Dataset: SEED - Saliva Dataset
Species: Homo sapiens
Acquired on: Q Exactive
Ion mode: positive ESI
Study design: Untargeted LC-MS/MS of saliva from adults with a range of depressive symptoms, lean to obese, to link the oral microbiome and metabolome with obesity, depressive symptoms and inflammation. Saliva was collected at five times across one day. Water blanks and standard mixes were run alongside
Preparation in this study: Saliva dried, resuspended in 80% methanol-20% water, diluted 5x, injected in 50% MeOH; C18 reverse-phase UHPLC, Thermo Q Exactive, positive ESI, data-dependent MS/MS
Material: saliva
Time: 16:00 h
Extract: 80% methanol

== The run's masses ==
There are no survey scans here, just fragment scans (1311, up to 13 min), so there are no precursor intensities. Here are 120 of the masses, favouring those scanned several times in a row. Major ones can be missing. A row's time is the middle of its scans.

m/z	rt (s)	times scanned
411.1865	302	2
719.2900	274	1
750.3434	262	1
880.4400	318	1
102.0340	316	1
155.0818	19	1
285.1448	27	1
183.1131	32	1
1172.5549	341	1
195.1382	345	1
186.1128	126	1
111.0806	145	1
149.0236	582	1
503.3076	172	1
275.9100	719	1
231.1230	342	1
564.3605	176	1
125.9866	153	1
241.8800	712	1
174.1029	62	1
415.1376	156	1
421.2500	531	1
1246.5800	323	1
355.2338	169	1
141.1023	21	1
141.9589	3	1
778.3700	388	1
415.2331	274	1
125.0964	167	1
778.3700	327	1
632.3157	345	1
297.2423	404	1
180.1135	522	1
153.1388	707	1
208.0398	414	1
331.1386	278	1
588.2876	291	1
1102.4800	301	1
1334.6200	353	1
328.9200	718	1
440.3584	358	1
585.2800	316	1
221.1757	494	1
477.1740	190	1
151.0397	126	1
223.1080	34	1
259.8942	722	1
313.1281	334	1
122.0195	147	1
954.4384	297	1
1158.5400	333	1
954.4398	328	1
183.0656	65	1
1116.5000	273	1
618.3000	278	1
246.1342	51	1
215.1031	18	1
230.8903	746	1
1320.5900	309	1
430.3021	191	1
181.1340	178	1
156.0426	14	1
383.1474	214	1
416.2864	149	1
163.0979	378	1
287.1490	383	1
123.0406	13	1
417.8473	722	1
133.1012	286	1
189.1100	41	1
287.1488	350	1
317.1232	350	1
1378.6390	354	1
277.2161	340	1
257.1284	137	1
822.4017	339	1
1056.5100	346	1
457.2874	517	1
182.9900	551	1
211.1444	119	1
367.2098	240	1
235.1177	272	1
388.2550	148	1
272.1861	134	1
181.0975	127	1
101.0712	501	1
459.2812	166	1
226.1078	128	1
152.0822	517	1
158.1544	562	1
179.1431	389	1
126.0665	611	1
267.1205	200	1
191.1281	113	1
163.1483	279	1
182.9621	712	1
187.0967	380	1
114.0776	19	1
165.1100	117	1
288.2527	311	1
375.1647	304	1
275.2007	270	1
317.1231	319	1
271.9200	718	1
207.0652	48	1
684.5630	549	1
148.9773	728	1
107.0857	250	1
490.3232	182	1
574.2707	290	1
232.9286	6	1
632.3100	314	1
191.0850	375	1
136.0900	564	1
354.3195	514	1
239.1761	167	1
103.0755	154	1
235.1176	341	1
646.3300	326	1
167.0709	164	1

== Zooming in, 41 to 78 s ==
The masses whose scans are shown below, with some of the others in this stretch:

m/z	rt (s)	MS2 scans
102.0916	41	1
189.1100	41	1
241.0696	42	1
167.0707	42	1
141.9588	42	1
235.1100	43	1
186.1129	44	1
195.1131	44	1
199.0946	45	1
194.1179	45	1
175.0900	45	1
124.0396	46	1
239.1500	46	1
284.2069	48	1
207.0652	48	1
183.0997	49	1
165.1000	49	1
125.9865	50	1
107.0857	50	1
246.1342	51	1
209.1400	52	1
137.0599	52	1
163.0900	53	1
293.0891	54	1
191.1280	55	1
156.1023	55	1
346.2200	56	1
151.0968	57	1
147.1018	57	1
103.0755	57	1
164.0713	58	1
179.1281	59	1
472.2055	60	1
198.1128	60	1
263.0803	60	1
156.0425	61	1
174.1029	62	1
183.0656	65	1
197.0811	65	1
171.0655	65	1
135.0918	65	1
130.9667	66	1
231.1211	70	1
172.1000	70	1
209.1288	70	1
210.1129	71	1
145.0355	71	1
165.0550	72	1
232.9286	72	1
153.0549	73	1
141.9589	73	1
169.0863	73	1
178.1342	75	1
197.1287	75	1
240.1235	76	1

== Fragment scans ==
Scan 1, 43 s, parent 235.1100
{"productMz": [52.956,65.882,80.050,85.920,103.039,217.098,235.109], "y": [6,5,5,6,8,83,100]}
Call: By mass alone: 103.039 C4H7O3+, 80.050 C5H6N+. No confident formula. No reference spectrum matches.

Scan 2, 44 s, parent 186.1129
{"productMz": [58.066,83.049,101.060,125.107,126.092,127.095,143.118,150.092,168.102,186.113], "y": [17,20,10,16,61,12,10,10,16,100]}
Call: Ion formula C9H16NO3+; adduct and structure open. Estimated probability 0.97.
Fragment ions: 186.113 precursor; 168.102 C9H14NO2+ (H2O lost); 150.092 C9H12NO+ (2 H2O lost); 126.092 C7H12NO+ (C2H4O2 lost); 101.060 C5H9O2+ (C4H7NO lost); 83.049 C5H7O+; 58.066 C3H8N+

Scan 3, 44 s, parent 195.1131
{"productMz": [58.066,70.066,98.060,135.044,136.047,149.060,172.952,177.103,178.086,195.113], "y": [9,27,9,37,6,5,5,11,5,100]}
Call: Ion formula C10H15N2O2+; adduct and structure open. Estimated probability 0.97.
Fragment ions: 195.113 precursor; 178.086 C10H12NO2+ (NH3 lost); 177.103 C10H13N2O+ (H2O lost); 149.060 C9H9O2+ (CH6N2 lost); 135.044 C8H7O2+ (C2H8N2 lost); 98.060 C5H8NO+ (C5H7NO lost); 70.066 C4H8N+; 58.066 C3H8N+

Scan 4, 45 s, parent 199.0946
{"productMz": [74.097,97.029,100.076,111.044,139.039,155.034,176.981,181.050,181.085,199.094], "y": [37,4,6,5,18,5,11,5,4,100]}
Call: Ion formula C8H16NaO4+; adduct and structure open. This ion alone may not settle the call.

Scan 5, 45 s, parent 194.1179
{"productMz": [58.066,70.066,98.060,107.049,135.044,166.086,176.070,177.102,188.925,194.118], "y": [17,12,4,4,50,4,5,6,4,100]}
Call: Tentatively (4-carboxyphenyl)methyl-trimethylazanium, C[N+](C)(C)Cc1ccc(C(=O)O)cc1 (C11H16NO2, [M]+). Estimated probability 0.52.
Fragment ions: 194.118 precursor; 166.086 C9H12NO2+ (C2H4 lost); 135.044 C8H7O2+ (C3H9N lost); 107.049 C7H7O+ (C4H9NO lost); 98.060 C5H8NO+ (C6H8O lost); 70.066 C4H8N+; 58.066 C3H8N+
Ranked candidates for C11H16NO2 [M]+: (4-carboxyphenyl)methyl-trimethylazanium, C[N+](C)(C)Cc1ccc(C(=O)O)cc1, p=52%; (3-carboxyphenyl)methyl-trimethylazanium, C[N+](C)(C)Cc1cccc(C(=O)O)c1, p=6%; not listed, p=42%

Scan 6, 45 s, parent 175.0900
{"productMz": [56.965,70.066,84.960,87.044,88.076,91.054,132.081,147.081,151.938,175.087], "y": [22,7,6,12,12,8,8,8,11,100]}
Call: By mass alone: 88.076 C4H10NO+, 70.066 C4H8N+. No confident formula. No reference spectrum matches.

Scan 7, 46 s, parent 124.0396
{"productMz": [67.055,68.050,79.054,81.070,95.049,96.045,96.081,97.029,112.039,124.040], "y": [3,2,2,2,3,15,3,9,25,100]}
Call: Ion formula C6H6NO2+; adduct and structure open. Estimated probability 1.00.
Fragment ions: 124.040 precursor; 97.029 C5H5O2+ (HCN lost); 96.045 C5H6NO+ (CO lost); 68.050 C4H6N+ (C2O2 lost)

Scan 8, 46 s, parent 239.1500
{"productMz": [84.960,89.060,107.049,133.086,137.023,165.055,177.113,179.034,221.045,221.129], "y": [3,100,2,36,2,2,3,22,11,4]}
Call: Ion formula C10H23O6+; adduct and structure open. Estimated probability 1.00. Likely class: Organooxygen compounds. May be an in-source fragment.
Fragment ions: 133.086 C6H13O3+; 89.060 C4H9O2+

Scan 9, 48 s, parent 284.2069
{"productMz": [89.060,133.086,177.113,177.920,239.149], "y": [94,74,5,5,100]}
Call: Tentatively 3,6,9,12,15-Pentaoxaheptadecan-1-ol, CCOCCOCCOCCOCCOCCO (C12H26O6, [M+NH4]+). Estimated probability 0.54. Likely class: Organooxygen compounds.
Fragment ions: 239.149 C10H23O6+ (C2H7N lost); 133.086 C6H13O3+; 89.060 C4H9O2+
Ranked candidates for C12H26O6 [M+NH4]+: 3,6,9,12,15-Pentaoxaheptadecan-1-ol, CCOCCOCCOCCOCCOCCO, p=54%; not listed, p=46%

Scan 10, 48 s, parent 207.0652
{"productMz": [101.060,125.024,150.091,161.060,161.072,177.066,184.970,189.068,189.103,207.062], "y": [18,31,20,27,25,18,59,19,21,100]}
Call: Tentative composition C11H11O4+.

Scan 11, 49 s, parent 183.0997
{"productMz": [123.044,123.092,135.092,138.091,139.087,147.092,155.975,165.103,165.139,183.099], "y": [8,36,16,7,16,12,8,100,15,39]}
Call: Reads as inorganic or metal-containing ion. A better scan would help confirm this. Estimated probability 0.77.

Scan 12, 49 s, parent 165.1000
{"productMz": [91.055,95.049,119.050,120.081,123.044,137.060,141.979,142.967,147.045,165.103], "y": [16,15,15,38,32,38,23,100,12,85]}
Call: No confident formula. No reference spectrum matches.

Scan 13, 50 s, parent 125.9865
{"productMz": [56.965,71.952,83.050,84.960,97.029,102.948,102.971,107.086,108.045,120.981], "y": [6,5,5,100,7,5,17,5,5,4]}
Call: Likely calcium adduct ion: CaC3H4NO2+. Estimated probability 0.65.

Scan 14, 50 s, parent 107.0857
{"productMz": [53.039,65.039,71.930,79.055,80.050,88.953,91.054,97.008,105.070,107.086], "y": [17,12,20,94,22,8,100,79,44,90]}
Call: Ion formula C8H11+; adduct and structure open. May be an in-source fragment. Estimated probability 1.00.
Fragment ions: 107.086 precursor; 91.054 C7H7+ (CH4 lost); 79.055 C6H7+ (C2H4 lost); 65.039 C5H5+ (C3H6 lost); 53.039 C4H5+ (C4H6 lost)

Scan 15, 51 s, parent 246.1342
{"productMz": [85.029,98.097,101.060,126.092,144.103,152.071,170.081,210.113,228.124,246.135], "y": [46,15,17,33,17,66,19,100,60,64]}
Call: CAR 4:1;O, C11H19NO5, [M+H]+; acylcarnitine by its class-specific fragments.
Fragment ions: 246.135 precursor; 228.124 C11H18NO4+ (H2O lost); 210.113 C11H16NO3+ (2 H2O lost); 170.081 C8H12NO3+ (C3H8O2 lost); 152.071 C8H10NO2+; 144.103 C7H14NO2+; 126.092 C7H12NO+; 101.060 C5H9O2+; 98.097 C6H12N+; 85.029 C4H5O2+

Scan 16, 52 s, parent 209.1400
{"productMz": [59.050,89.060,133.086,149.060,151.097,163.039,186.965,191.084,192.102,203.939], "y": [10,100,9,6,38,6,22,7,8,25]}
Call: Likely formula C9H20O5 ([M+H]+, ion C9H21O5+). A better scan would help confirm this. Estimated probability 0.80.
Fragment ions: 151.097 C6H15O4+ (C3H6O lost); 133.086 C6H13O3+ (C3H8O2 lost); 89.060 C4H9O2+; 59.050 C3H7O+
Ranked candidates for C9H20O5 [M+H]+: 2-[2-[2-(2-hydroxyethoxy)ethoxy]ethoxy]propan-1-ol, CC(CO)OCCOCCOCCO (in silico), p=6%; COCCOCCOCCOCCO, p=4%; 3-[2-[2-(2-hydroxyethoxy)ethoxy]ethoxy]propan-1-ol, OCCCOCCOCCOCCO (in silico), p=3%; not listed, p=87%

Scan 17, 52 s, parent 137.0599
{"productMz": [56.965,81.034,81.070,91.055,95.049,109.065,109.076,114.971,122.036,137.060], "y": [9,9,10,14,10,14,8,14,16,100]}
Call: Ion formula C8H9O2+; adduct and structure open. Estimated probability 1.00.
Fragment ions: 137.060 precursor; 122.036 C7H6O2+•; 109.065 C7H9O+ (CO lost); 95.049 C6H7O+ (C2H2O lost); 91.055 C7H7+ (CH2O2 lost); 81.070 C6H9+ (C2O2 lost); 81.034 C5H5O+ (C3H4O lost)

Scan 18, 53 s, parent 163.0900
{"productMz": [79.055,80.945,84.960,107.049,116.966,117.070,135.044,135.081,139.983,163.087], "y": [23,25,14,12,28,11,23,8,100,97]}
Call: No confident formula. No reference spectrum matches.

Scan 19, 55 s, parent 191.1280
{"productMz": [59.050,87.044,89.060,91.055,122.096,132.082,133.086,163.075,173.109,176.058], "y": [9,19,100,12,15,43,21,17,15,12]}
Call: By mass alone: 132.082 C9H10N+, 122.096 C8H12N+, 89.060 C4H9O2+, 87.044 C4H7O2+, 59.050 C3H7O+. No confident formula. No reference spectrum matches.

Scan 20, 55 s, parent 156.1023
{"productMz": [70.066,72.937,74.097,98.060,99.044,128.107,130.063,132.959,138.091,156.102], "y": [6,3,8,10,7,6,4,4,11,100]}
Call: Ion formula C8H14NO2+; adduct and structure open. Estimated probability 0.94.
Fragment ions: 156.102 precursor; 138.091 C8H12NO+ (H2O lost); 128.107 C7H14NO+ (CO lost); 99.044 C5H7O2+ (C3H7N lost); 98.060 C5H8NO+ (C3H6O lost); 74.097 C4H12N+ (C4H2O2 lost); 70.066 C4H8N+ (C4H6O2 lost)

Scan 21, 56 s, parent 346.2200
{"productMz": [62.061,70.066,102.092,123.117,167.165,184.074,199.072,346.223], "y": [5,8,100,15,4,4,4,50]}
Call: By mass alone: 123.117 C9H15+, 70.066 C4H8N+. Tentative formulas, best first: C21H32NOS+, score 0.49. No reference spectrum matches.

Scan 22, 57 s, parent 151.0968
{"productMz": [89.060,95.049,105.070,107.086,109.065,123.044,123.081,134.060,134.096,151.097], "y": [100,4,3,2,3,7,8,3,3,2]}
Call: [M+H]+ of C6H14O4; a weak lead is Triethylene glycol, OCCOCCOCCO or something close to it. Estimated probability 0.52. Likely class: Organooxygen compounds.
Fragment ions: 151.097 precursor; 89.060 C4H9O2+ (C2H6O2 lost)
Ranked candidates for C6H14O4 [M+H]+: Triethylene glycol, OCCOCCOCCO, p=45%; not listed, p=55%

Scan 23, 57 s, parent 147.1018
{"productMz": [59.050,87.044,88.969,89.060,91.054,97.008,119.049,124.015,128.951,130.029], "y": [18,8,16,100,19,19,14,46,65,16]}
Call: Likely formula C7H14O3 ([M+H]+, ion C7H15O3+).

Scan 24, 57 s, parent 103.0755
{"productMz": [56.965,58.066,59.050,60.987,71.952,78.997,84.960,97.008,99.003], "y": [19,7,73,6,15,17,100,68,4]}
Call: Ion formula C5H11O2+; adduct and structure open. Some main peaks are unassigned, so the spectrum may be mixed.

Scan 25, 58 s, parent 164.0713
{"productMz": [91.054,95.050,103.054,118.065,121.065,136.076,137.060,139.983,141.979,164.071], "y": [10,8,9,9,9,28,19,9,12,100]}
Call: Likely formula C9H9NO2 ([M+H]+, ion C9H10NO2+). Estimated probability 0.74.
Fragment ions: 164.071 precursor; 137.060 C8H9O2+ (HCN lost); 136.076 C8H10NO+ (CO lost); 121.065 C8H9O+ (HNCO lost); 118.065 C8H8N+ (CH2O2 lost); 103.054 C8H7+ (CH3NO2 lost); 95.050 C6H7O+ (C3H3NO lost); 91.054 C7H7+ (C2H3NO2 lost)

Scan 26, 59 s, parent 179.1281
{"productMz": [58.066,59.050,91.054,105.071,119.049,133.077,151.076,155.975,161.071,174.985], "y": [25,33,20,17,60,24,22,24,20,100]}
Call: Ion formula C8H19O4+; adduct and structure open. A better scan would help confirm this.

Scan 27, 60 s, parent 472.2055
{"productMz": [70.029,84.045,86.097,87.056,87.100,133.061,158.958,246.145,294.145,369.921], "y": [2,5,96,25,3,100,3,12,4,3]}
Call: Tentative composition C19H30N5O9+. Estimated probability 0.61.
Fragment ions: 246.145 C10H20N3O4+; 133.061 C4H9N2O3+; 87.056 C3H7N2O+; 86.097 C5H12N+; 84.045 C4H6NO+
Ranked candidates for C19H29N5O9 [M+H]+: CC(C)CC(NC(=O)C(CC(=O)O)NC(=O)C1CCC(=O)N1)C(=O)NC(CC(N)=O)C(=O)O (in silico), p=15%; not listed, p=85%

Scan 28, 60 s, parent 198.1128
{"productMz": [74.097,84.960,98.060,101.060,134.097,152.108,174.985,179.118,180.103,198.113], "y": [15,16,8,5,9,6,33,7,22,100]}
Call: Ion formula C10H16NO3+; adduct and structure open. Estimated probability 0.99.
Fragment ions: 198.113 precursor; 180.103 C10H14NO2+ (H2O lost); 152.108 C9H14NO+ (CH2O2 lost); 134.097 C9H12N+ (CH2O2 + H2O lost); 101.060 C5H9O2+ (C5H7NO lost); 98.060 C5H8NO+; 74.097 C4H12N+

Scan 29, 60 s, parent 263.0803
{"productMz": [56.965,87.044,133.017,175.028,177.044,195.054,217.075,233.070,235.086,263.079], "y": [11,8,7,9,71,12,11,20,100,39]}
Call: Reads as metal adduct ion. Estimated probability 0.70.

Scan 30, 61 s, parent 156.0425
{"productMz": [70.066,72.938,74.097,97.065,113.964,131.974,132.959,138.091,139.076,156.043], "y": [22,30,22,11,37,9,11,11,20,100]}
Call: No confident formula. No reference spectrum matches.

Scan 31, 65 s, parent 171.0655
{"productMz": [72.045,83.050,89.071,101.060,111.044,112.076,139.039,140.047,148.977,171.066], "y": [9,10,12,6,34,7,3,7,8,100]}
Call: Likely formula C8H10O4 ([M+H]+, ion C8H11O4+). Estimated probability 0.91.
Fragment ions: 171.066 precursor; 140.047 C7H8O3+•; 139.039 C7H7O3+ (CH4O lost); 111.044 C6H7O2+ (C2H4O2 lost); 101.060 C5H9O2+ (C3H2O2 lost); 83.050 C5H7O+ (C3H4O3 lost)
Ranked candidates for C8H10O4 [M+H]+: COc1cc(O)cc(OC)c1O, p=6%; 2,5-dimethoxybenzene-1,3-diol, COc1cc(O)c(OC)c(O)c1, p=4%; 3,5-dimethoxybenzene-1,2-diol, COc1cc(O)c(O)c(OC)c1, p=4%; not listed, p=86%

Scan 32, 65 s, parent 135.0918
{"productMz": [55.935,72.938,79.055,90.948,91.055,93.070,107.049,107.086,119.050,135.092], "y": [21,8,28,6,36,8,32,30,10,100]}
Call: Ion formula C8H11N2+; adduct and structure open.

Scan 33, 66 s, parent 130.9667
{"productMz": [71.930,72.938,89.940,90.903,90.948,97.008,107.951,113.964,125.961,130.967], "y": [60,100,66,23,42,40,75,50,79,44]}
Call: Likely iron adduct ion: FeC2H5NO2+. Estimated probability 0.97.

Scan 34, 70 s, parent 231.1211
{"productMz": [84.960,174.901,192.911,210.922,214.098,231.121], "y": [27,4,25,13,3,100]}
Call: Reads as inorganic or metal-containing ion. Estimated probability 0.80.

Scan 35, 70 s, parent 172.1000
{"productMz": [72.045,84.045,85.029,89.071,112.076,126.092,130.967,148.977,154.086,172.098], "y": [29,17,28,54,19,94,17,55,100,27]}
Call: Likely formula C8H13NO3 ([M+H]+, ion C8H14NO3+). Estimated probability 0.88.
Fragment ions: 172.098 precursor; 154.086 C8H12NO2+ (H2O lost); 126.092 C7H12NO+ (CH2O2 lost); 112.076 C6H10NO+ (C2H4O2 lost); 85.029 C4H5O2+ (C4H9NO lost); 84.045 C4H6NO+ (C4H8O2 lost); 72.045 C3H6NO+

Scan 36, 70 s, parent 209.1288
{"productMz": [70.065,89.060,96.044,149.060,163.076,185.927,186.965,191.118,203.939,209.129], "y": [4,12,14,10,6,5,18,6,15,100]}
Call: Tentative composition C11H17N2O2+. Estimated probability 0.81.
Fragment ions: 209.129 precursor; 191.118 C11H15N2O+ (H2O lost); 163.076 C10H11O2+ (CH6N2 lost); 149.060 C9H9O2+ (C2H8N2 lost); 96.044 C5H6NO+; 70.065 C4H8N+

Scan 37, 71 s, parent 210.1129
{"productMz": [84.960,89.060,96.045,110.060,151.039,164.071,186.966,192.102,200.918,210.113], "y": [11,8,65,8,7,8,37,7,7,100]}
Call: Likely formula C11H15NO3 ([M+H]+, ion C11H16NO3+). Estimated probability 0.87.
Fragment ions: 210.113 precursor; 192.102 C11H14NO2+ (H2O lost); 164.071 C9H10NO2+ (C2H6O lost); 151.039 C8H7O3+ (C3H9N lost); 110.060 C6H8NO+; 96.045 C5H6NO+

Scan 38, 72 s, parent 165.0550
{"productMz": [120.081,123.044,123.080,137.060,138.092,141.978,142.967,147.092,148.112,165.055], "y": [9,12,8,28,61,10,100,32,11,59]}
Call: Tentative composition C9H9O3+.

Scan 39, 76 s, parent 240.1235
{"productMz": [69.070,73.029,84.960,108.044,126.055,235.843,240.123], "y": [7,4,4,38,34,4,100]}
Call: Ion formula C12H18NO4+; adduct and structure open. Estimated probability 1.00.
Fragment ions: 240.123 precursor; 126.055 C6H8NO2+; 108.044 C6H6NO+; 73.029 C3H5O2+; 69.070 C5H9+

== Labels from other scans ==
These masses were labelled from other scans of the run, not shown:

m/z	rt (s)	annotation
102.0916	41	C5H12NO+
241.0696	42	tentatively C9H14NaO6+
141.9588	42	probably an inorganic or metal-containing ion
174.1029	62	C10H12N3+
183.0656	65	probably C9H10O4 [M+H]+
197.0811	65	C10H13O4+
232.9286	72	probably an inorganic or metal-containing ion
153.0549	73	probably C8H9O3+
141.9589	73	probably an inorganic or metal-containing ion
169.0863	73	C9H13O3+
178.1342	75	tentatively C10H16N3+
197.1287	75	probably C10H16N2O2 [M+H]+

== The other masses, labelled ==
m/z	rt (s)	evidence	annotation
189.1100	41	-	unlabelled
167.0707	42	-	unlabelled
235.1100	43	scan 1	unlabelled
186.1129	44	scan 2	C9H16NO3+
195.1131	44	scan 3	C10H15N2O2+
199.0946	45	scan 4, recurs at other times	probably C8H16NaO4+ (perhaps background, or a peak's tail)
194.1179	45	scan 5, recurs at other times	tentatively (4-carboxyphenyl)methyl-trimethylazanium, C11H16NO2 [M]+, usually a lab contaminant (perhaps background, or a peak's tail)
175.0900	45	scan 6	unlabelled
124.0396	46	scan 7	C6H6NO2+
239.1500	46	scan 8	C10H23O6+
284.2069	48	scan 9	tentatively 3,6,9,12,15-Pentaoxaheptadecan-1-ol, C12H26O6 [M+NH4]+, usually a lab contaminant
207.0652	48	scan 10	tentatively C11H11O4+
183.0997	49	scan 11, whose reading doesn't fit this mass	unlabelled
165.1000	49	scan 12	unlabelled
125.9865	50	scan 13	probably a calcium adduct ion
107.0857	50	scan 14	C8H11+
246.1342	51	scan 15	CAR 4:1;O, C11H19NO5 [M+H]+
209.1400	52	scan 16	probably C9H20O5 [M+H]+
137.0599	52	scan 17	C8H9O2+
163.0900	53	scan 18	unlabelled
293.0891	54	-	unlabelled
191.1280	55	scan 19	unlabelled
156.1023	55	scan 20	C8H14NO2+
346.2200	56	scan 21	unlabelled
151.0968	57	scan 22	tentatively Triethylene glycol or an isomer, C6H14O4 [M+H]+, usually a lab contaminant
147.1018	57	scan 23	probably C7H14O3 [M+H]+
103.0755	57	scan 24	probably C5H11O2+ (the spectrum may be mixed)
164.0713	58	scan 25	probably C9H9NO2 [M+H]+
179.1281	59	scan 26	probably C8H19O4+
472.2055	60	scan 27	tentatively C19H30N5O9+
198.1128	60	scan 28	C10H16NO3+
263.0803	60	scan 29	probably a metal adduct ion
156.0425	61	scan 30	unlabelled
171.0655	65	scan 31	probably C8H10O4 [M+H]+
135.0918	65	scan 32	probably C8H11N2+
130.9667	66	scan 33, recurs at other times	probably an iron adduct ion (perhaps background, or a peak's tail)
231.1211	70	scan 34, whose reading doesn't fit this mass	unlabelled
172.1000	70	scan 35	probably C8H13NO3 [M+H]+
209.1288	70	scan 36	tentatively C11H17N2O2+
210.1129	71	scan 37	probably C11H15NO3 [M+H]+
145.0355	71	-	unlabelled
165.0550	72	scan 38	tentatively C9H9O3+
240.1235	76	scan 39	C12H18NO4+